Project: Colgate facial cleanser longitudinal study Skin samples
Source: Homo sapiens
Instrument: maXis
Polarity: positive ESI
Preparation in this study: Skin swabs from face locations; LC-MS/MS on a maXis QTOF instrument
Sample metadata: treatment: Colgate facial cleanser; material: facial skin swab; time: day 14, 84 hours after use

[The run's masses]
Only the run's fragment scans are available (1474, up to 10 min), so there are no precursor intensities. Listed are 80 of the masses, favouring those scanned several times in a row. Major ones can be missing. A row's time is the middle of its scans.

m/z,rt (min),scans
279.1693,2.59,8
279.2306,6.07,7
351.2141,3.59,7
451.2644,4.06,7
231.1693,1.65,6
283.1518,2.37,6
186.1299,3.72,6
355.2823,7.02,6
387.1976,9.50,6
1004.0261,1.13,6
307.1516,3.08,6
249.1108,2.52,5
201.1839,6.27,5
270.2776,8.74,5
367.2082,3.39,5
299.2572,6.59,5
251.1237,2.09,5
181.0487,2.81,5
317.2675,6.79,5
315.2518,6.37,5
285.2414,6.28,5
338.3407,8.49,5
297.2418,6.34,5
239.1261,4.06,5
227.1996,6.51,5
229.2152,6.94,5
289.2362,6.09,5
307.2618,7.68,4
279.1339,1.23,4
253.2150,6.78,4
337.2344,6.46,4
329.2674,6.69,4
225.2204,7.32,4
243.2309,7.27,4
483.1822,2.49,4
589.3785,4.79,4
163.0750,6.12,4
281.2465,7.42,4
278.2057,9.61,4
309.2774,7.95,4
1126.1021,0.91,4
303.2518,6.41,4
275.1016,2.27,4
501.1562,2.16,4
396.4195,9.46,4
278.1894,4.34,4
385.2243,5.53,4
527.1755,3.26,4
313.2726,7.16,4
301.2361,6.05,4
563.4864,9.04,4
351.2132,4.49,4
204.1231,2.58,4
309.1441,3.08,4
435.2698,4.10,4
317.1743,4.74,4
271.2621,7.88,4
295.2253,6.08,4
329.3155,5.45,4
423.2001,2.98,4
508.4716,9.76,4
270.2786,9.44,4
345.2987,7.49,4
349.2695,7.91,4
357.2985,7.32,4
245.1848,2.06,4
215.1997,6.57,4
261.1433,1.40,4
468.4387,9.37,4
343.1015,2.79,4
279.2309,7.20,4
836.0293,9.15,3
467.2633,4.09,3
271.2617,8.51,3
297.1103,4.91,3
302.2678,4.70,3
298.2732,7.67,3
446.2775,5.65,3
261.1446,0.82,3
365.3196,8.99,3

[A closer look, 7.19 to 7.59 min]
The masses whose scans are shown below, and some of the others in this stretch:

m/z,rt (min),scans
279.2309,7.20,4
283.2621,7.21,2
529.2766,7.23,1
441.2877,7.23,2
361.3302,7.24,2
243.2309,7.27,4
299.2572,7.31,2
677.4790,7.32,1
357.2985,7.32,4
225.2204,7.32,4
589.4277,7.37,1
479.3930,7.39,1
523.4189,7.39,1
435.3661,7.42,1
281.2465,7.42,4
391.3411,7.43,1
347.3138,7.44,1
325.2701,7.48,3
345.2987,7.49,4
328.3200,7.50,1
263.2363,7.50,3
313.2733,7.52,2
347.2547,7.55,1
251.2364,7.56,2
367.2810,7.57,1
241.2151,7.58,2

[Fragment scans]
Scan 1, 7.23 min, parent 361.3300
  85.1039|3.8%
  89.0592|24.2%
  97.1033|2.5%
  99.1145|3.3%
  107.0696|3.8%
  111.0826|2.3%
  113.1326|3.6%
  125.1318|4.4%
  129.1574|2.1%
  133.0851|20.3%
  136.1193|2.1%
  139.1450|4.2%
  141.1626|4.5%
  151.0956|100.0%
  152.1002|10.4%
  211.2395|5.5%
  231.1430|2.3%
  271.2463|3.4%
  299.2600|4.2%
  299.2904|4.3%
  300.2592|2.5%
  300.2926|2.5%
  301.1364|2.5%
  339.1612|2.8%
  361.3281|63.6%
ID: Tentatively 2-[2-(2-pentadecoxyethoxy)ethoxy]ethanol, CCCCCCCCCCCCCCCOCCOCCOCCO or a related isomer (C21H44O4, [M+H]+). Class: Organooxygen compounds.
Peak formulas, by exact mass: 361.3281: C21H45O4+ (precursor); 299.2600: C18H35O3+; 151.0956: C6H15O4+; 141.1626: C10H21+; 125.1318: C9H17+

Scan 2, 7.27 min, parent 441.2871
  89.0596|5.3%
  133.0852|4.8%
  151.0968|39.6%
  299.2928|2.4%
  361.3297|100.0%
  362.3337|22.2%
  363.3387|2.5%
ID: Tentatively 2-[2-(2-pentadecoxyethoxy)ethoxy]ethyl hydrogen sulfate, CCCCCCCCCCCCCCCOCCOCCOCCOS(=O)(=O)O or a related isomer (C21H44O7S, [M+H]+). Class: Organic sulfuric acids and derivatives.
Peak formulas, by exact mass: 361.3297: C21H45O4+; 151.0968: C6H15O4+; 133.0852: C6H13O3+; 89.0596: C4H9O2+

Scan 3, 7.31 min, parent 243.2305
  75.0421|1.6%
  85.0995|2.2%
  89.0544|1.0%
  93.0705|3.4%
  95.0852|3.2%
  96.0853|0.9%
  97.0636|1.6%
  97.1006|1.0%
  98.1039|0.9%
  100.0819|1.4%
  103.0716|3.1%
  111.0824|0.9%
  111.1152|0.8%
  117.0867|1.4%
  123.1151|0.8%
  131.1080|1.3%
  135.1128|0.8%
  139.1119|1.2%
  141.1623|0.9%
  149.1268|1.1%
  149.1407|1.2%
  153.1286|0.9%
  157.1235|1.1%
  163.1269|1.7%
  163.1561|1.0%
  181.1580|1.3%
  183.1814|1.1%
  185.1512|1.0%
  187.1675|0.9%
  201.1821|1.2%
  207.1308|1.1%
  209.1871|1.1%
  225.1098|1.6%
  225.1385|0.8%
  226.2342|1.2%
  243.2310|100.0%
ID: Ion formula C15H31O2+; adduct and structure open.

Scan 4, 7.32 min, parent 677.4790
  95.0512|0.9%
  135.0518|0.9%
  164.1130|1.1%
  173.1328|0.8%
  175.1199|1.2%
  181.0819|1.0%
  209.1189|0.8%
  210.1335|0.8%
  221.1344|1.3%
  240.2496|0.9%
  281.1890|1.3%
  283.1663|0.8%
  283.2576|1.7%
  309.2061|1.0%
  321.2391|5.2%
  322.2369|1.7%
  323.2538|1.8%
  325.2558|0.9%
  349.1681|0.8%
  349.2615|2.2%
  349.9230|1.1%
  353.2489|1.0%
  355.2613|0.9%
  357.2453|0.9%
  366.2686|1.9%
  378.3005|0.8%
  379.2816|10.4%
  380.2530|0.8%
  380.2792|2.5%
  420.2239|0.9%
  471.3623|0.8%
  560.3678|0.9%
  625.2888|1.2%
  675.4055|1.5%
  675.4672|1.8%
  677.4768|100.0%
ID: Best ion formula, uncertain: C34H70NaO11+. Another ion of the same compound would help confirm this.

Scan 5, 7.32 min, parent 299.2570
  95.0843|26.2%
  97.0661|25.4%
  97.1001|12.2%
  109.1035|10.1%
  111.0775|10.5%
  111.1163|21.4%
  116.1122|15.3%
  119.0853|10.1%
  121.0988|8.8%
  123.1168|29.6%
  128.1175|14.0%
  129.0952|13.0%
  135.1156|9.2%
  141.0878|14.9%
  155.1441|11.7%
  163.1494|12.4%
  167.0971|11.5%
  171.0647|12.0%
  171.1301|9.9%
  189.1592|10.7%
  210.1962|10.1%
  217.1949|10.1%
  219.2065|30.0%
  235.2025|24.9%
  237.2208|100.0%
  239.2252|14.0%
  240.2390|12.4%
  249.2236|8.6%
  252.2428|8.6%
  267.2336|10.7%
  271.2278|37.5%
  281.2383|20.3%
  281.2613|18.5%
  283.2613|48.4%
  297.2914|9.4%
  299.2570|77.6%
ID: Ion formula C18H35O3+; adduct and structure open.

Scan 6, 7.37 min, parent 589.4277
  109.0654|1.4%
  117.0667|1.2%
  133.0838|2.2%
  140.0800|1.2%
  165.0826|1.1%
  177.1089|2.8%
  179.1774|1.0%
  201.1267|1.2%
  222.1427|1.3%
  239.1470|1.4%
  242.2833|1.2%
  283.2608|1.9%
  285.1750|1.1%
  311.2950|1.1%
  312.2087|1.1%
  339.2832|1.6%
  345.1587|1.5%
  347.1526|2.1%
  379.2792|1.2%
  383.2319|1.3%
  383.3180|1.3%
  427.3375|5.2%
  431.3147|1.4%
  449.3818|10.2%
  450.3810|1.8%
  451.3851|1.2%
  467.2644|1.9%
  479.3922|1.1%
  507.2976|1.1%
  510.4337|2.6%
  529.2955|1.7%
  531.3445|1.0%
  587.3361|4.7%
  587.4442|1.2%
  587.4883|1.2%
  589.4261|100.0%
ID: Ion formula C30H62NaO9+; adduct and structure open. Another ion of the same compound would help confirm this.

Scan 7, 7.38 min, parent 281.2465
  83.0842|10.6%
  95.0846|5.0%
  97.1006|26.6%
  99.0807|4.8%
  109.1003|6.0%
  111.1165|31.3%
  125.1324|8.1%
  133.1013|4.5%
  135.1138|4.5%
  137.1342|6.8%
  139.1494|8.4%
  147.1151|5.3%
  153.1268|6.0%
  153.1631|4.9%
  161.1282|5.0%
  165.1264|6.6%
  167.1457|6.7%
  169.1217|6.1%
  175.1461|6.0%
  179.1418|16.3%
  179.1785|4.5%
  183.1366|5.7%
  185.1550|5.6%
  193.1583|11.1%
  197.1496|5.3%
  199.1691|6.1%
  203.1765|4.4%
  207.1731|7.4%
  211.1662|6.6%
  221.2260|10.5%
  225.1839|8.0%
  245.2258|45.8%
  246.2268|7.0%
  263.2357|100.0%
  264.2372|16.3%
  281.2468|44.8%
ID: Ion C18H33O2+, likely [M+H]+ of C18H32O2; structure open. Class: Fatty Acyls.
Peak formulas, by exact mass: 281.2468: C18H33O2+ (precursor); 263.2357: C18H31O+; 245.2258: C18H29+; 225.1839: C14H25O2+; 221.2260: C16H29+; 207.1731: C14H23O+; 199.1691: C12H23O2+; 193.1583: C13H21O+; 183.1366: C11H19O2+; 179.1785: C13H23+; 179.1418: C12H19O+; 169.1217: C10H17O2+; 165.1264: C11H17O+; 153.1631: C11H21+; 153.1268: C10H17O+; 133.1013: C10H13+; 125.1324: C9H17+; 111.1165: C8H15+; 109.1003: C8H13+; 99.0807: C6H11O+; 97.1006: C7H13+; 95.0846: C7H11+; 83.0842: C6H11+

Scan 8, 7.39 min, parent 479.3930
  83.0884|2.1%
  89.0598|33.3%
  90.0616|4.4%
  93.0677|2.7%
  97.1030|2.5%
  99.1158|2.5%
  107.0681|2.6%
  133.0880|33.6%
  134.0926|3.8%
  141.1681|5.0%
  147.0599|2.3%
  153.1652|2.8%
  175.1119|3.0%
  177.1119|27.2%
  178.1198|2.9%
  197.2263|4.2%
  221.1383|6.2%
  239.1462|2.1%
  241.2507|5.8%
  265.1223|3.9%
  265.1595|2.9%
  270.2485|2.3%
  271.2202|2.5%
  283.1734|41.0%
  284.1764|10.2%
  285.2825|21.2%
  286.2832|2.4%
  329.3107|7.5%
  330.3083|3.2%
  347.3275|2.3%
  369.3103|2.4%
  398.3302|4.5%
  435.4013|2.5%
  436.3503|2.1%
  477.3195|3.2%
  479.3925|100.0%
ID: Ion C26H55O7+, likely [M+H]+ of C26H54O7; structure open. This scan alone may not settle the call.
Structure candidates for C26H54O7 [M+H]+, most likely first: 3,6,9,12,15,18-Hexaoxadotriacontan-1-ol, CCCCCCCCCCCCCCOCCOCCOCCOCCOCCOCCO, p=0.31; CCCCCCCCCCOCCOCCOCCOCCOCCOCCCCCCO, p=0.05; CCCCCCCCOCCOCCOCCOCCOCCOCCOCCCCCC, p=0.04; CCCCCCCOCCOCCOCCOCCOCCOCCOCCCCCCC, p=0.03; something else, p=0.57
Peak formulas, by exact mass: 479.3925: C26H55O7+ (precursor); 347.3275: C24H43O+; 283.1734: C12H27O7+; 241.2507: C16H33O+; 197.2263: C14H29+; 175.1119: C12H15O+; 99.1158: C7H15+

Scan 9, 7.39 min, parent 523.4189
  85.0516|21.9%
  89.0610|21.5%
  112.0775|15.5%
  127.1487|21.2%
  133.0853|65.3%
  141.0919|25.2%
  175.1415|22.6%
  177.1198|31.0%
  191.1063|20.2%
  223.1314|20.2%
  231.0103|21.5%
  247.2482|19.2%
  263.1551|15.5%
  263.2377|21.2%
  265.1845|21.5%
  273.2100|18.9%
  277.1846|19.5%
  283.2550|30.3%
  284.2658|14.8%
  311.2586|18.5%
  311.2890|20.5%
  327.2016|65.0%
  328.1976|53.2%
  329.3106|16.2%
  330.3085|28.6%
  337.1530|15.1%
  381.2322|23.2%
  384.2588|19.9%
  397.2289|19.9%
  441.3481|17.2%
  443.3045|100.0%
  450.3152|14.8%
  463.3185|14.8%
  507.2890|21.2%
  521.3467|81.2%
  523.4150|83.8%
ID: Best ion formula, uncertain: C28H59O8+. Much of the strong signal is not assigned to this ion.

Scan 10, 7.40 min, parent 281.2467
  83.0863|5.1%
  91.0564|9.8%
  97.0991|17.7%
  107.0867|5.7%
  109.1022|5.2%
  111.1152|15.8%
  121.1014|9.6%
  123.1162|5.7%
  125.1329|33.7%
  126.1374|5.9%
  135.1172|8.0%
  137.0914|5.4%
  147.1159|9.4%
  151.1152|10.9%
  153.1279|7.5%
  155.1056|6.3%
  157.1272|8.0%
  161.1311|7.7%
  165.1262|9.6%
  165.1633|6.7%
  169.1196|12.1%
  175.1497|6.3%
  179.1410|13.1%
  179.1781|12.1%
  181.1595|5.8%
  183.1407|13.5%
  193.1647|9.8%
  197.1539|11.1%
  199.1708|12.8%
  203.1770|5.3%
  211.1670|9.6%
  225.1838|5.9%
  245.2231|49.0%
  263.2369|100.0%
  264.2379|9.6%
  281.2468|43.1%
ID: Ion formula C18H33O2+; adduct and structure open. This scan alone may not settle the call.
Peak formulas, by exact mass: 281.2468: C18H33O2+ (precursor); 263.2369: C18H31O+; 225.1838: C14H25O2+; 197.1539: C12H21O2+; 181.1595: C12H21O+; 179.1781: C13H23+; 165.1633: C12H21+; 165.1262: C11H17O+; 155.1056: C9H15O2+; 153.1279: C10H17O+; 147.1159: C11H15+; 135.1172: C10H15+; 125.1329: C9H17+; 123.1162: C9H15+; 121.1014: C9H13+; 109.1022: C8H13+; 107.0867: C8H11+; 83.0863: C6H11+

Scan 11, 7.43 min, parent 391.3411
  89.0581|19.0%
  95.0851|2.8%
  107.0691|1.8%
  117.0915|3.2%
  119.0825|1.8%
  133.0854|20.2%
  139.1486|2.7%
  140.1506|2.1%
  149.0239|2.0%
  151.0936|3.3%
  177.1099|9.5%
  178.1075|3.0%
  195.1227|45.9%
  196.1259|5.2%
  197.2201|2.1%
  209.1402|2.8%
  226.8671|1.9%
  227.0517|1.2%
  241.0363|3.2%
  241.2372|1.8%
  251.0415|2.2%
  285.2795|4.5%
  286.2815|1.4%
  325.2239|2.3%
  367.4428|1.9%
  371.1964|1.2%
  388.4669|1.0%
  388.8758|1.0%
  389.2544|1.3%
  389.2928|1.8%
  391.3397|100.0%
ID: Ion C22H47O5+, likely [M+H]+ of C22H46O5; structure open. Class: Organooxygen compounds. This scan alone may not settle the call.
Structure candidates for C22H46O5 [M+H]+, most likely first: 2-[2-[2-(2-tetradecoxyethoxy)ethoxy]ethoxy]ethanol, CCCCCCCCCCCCCCOCCOCCOCCOCCO, p=0.47; something else, p=0.53
Peak formulas, by exact mass: 391.3397: C22H47O5+ (precursor); 285.2795: C18H37O2+; 195.1227: C8H19O5+; 139.1486: C10H19+; 117.0915: C6H13O2+; 95.0851: C7H11+

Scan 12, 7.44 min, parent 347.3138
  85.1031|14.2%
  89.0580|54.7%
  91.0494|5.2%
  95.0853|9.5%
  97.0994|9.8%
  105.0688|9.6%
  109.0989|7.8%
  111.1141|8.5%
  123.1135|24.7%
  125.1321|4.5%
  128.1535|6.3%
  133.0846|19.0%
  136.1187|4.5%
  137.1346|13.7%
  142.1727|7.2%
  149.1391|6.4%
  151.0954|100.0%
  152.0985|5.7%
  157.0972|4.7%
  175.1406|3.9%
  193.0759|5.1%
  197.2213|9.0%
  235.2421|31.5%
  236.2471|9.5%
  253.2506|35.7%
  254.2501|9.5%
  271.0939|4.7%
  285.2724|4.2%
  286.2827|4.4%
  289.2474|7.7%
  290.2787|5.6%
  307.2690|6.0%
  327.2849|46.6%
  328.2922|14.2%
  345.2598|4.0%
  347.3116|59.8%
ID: Fragments with one fitting formula: 149.1391 C5H17N4O+, 95.0853 C7H11+. No formula scored well. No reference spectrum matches.

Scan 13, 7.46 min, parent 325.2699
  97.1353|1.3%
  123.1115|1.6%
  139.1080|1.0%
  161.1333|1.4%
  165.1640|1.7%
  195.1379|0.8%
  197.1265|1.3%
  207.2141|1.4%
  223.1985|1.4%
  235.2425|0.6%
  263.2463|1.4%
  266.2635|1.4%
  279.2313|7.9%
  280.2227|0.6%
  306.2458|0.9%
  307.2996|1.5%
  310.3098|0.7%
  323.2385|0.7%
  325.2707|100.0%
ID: Ion formula C18H38NaO3+; adduct and structure open. Another ion of the same compound would help confirm this.

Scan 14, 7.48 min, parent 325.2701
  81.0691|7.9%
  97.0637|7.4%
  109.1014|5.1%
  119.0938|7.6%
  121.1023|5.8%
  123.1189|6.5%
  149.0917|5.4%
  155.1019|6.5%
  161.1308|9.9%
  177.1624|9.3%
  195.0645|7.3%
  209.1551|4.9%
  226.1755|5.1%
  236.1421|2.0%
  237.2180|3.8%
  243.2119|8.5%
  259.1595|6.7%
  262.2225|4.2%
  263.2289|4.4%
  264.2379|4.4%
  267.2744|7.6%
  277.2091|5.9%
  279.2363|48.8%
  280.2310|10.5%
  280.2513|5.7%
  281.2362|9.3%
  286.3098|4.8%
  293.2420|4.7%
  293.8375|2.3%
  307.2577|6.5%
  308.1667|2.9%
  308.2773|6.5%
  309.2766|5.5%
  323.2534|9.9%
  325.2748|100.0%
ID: Ion formula C20H37O3+; adduct and structure open. This scan alone may not settle the call.

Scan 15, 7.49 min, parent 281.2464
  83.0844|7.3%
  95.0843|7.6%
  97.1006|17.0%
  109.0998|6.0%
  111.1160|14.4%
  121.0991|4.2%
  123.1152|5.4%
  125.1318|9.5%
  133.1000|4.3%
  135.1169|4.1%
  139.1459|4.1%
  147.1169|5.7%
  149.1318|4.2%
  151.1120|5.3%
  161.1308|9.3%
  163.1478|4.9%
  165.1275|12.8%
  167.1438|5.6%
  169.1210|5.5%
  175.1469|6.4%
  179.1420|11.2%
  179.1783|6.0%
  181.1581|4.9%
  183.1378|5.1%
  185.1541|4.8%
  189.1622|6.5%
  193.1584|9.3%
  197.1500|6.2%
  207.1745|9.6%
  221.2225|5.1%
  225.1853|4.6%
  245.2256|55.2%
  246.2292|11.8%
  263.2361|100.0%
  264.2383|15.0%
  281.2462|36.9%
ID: Ion C18H33O2+, likely [M+H]+ of C18H32O2; structure open.
Peak formulas, by exact mass: 281.2462: C18H33O2+ (precursor); 263.2361: C18H31O+; 245.2256: C18H29+; 225.1853: C14H25O2+; 207.1745: C14H23O+; 193.1584: C13H21O+; 185.1541: C11H21O2+; 183.1378: C11H19O2+; 181.1581: C12H21O+; 179.1783: C13H23+; 179.1420: C12H19O+; 169.1210: C10H17O2+; 167.1438: C11H19O+; 165.1275: C11H17O+; 163.1478: C12H19+; 151.1120: C10H15O+; 149.1318: C11H17+; 147.1169: C11H15+; 135.1169: C10H15+; 133.1000: C10H13+; 125.1318: C9H17+; 111.1160: C8H15+; 109.0998: C8H13+; 97.1006: C7H13+; 95.0843: C7H11+; 83.0844: C6H11+

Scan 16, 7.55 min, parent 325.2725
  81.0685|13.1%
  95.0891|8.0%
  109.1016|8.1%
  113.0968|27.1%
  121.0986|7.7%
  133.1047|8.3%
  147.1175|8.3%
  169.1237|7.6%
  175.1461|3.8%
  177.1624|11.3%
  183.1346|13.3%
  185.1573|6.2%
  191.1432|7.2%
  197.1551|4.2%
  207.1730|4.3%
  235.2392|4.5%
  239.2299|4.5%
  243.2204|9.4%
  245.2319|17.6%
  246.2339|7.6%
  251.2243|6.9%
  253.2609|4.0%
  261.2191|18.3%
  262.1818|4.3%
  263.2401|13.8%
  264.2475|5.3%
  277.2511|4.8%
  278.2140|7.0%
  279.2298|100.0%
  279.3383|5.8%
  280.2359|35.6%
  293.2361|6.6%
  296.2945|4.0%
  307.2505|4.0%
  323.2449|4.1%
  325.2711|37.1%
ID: Ion C20H37O3+, likely [M+H]+ of C20H36O3; structure open.
Peak formulas, by exact mass: 325.2711: C20H37O3+ (precursor); 279.2298: C18H31O2+; 277.2511: C19H33O+; 261.2191: C18H29O+; 207.1730: C14H23O+; 177.1624: C13H21+; 147.1175: C11H15+; 113.0968: C7H13O+; 109.1016: C8H13+; 81.0685: C6H9+

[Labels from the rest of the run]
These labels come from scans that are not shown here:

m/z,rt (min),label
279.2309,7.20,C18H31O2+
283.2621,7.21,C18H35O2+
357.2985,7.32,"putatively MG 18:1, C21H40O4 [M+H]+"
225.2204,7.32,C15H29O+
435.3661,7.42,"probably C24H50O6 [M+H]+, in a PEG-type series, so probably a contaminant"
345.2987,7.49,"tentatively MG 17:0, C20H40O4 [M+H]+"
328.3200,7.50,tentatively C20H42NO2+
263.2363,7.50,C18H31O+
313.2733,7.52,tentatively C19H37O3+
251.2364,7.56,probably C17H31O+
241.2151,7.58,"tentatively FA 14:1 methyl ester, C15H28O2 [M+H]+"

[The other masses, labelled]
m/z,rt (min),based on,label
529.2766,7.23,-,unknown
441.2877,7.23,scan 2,"tentatively 2-[2-(2-pentadecoxyethoxy)ethoxy]ethyl hydrogen sulfate or an isomer, C21H44O7S [M+H]+, usually a lab contaminant"
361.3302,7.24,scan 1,"tentatively 2-[2-(2-pentadecoxyethoxy)ethoxy]ethanol or an isomer, C21H44O4 [M+H]+, usually a lab contaminant"
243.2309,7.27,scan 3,probably C15H31O2+
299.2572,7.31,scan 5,probably C18H35O3+
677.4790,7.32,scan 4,tentatively C34H70NaO11+
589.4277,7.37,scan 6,probably C30H62NaO9+
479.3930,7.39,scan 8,"probably C26H54O7 [M+H]+, in a PEG-type series, so probably a contaminant"
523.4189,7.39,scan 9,"tentatively C28H59O8+ (the spectrum may be mixed), in a PEG-type series, so probably a contaminant"
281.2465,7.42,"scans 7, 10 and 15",probably C18H32O2 [M+H]+
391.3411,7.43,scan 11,"probably C22H46O5 [M+H]+, in a PEG-type series, so probably a contaminant"
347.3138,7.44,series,"likely an ethoxylated polymer, in a series with steps of C2H4O"
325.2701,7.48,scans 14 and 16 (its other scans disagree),probably C20H36O3 [M+H]+
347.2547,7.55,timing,probably [M+Na]+ of the molecule that gives 325.2701 (C20H36O3)
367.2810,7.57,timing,probably [M+Na]+ of the molecule that gives 345.2987 (tentatively MG 17:0)

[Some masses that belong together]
- At 7.48 min, 2 masses probably come from one molecule, C20H36O3: 325.2701 [M+H]+ and 347.2547 [M+Na]+.
- At 7.49 min, 2 masses probably come from one molecule, tentatively MG 17:0 (C20H40O4): 345.2987 [M+H]+ and 367.2810 [M+Na]+.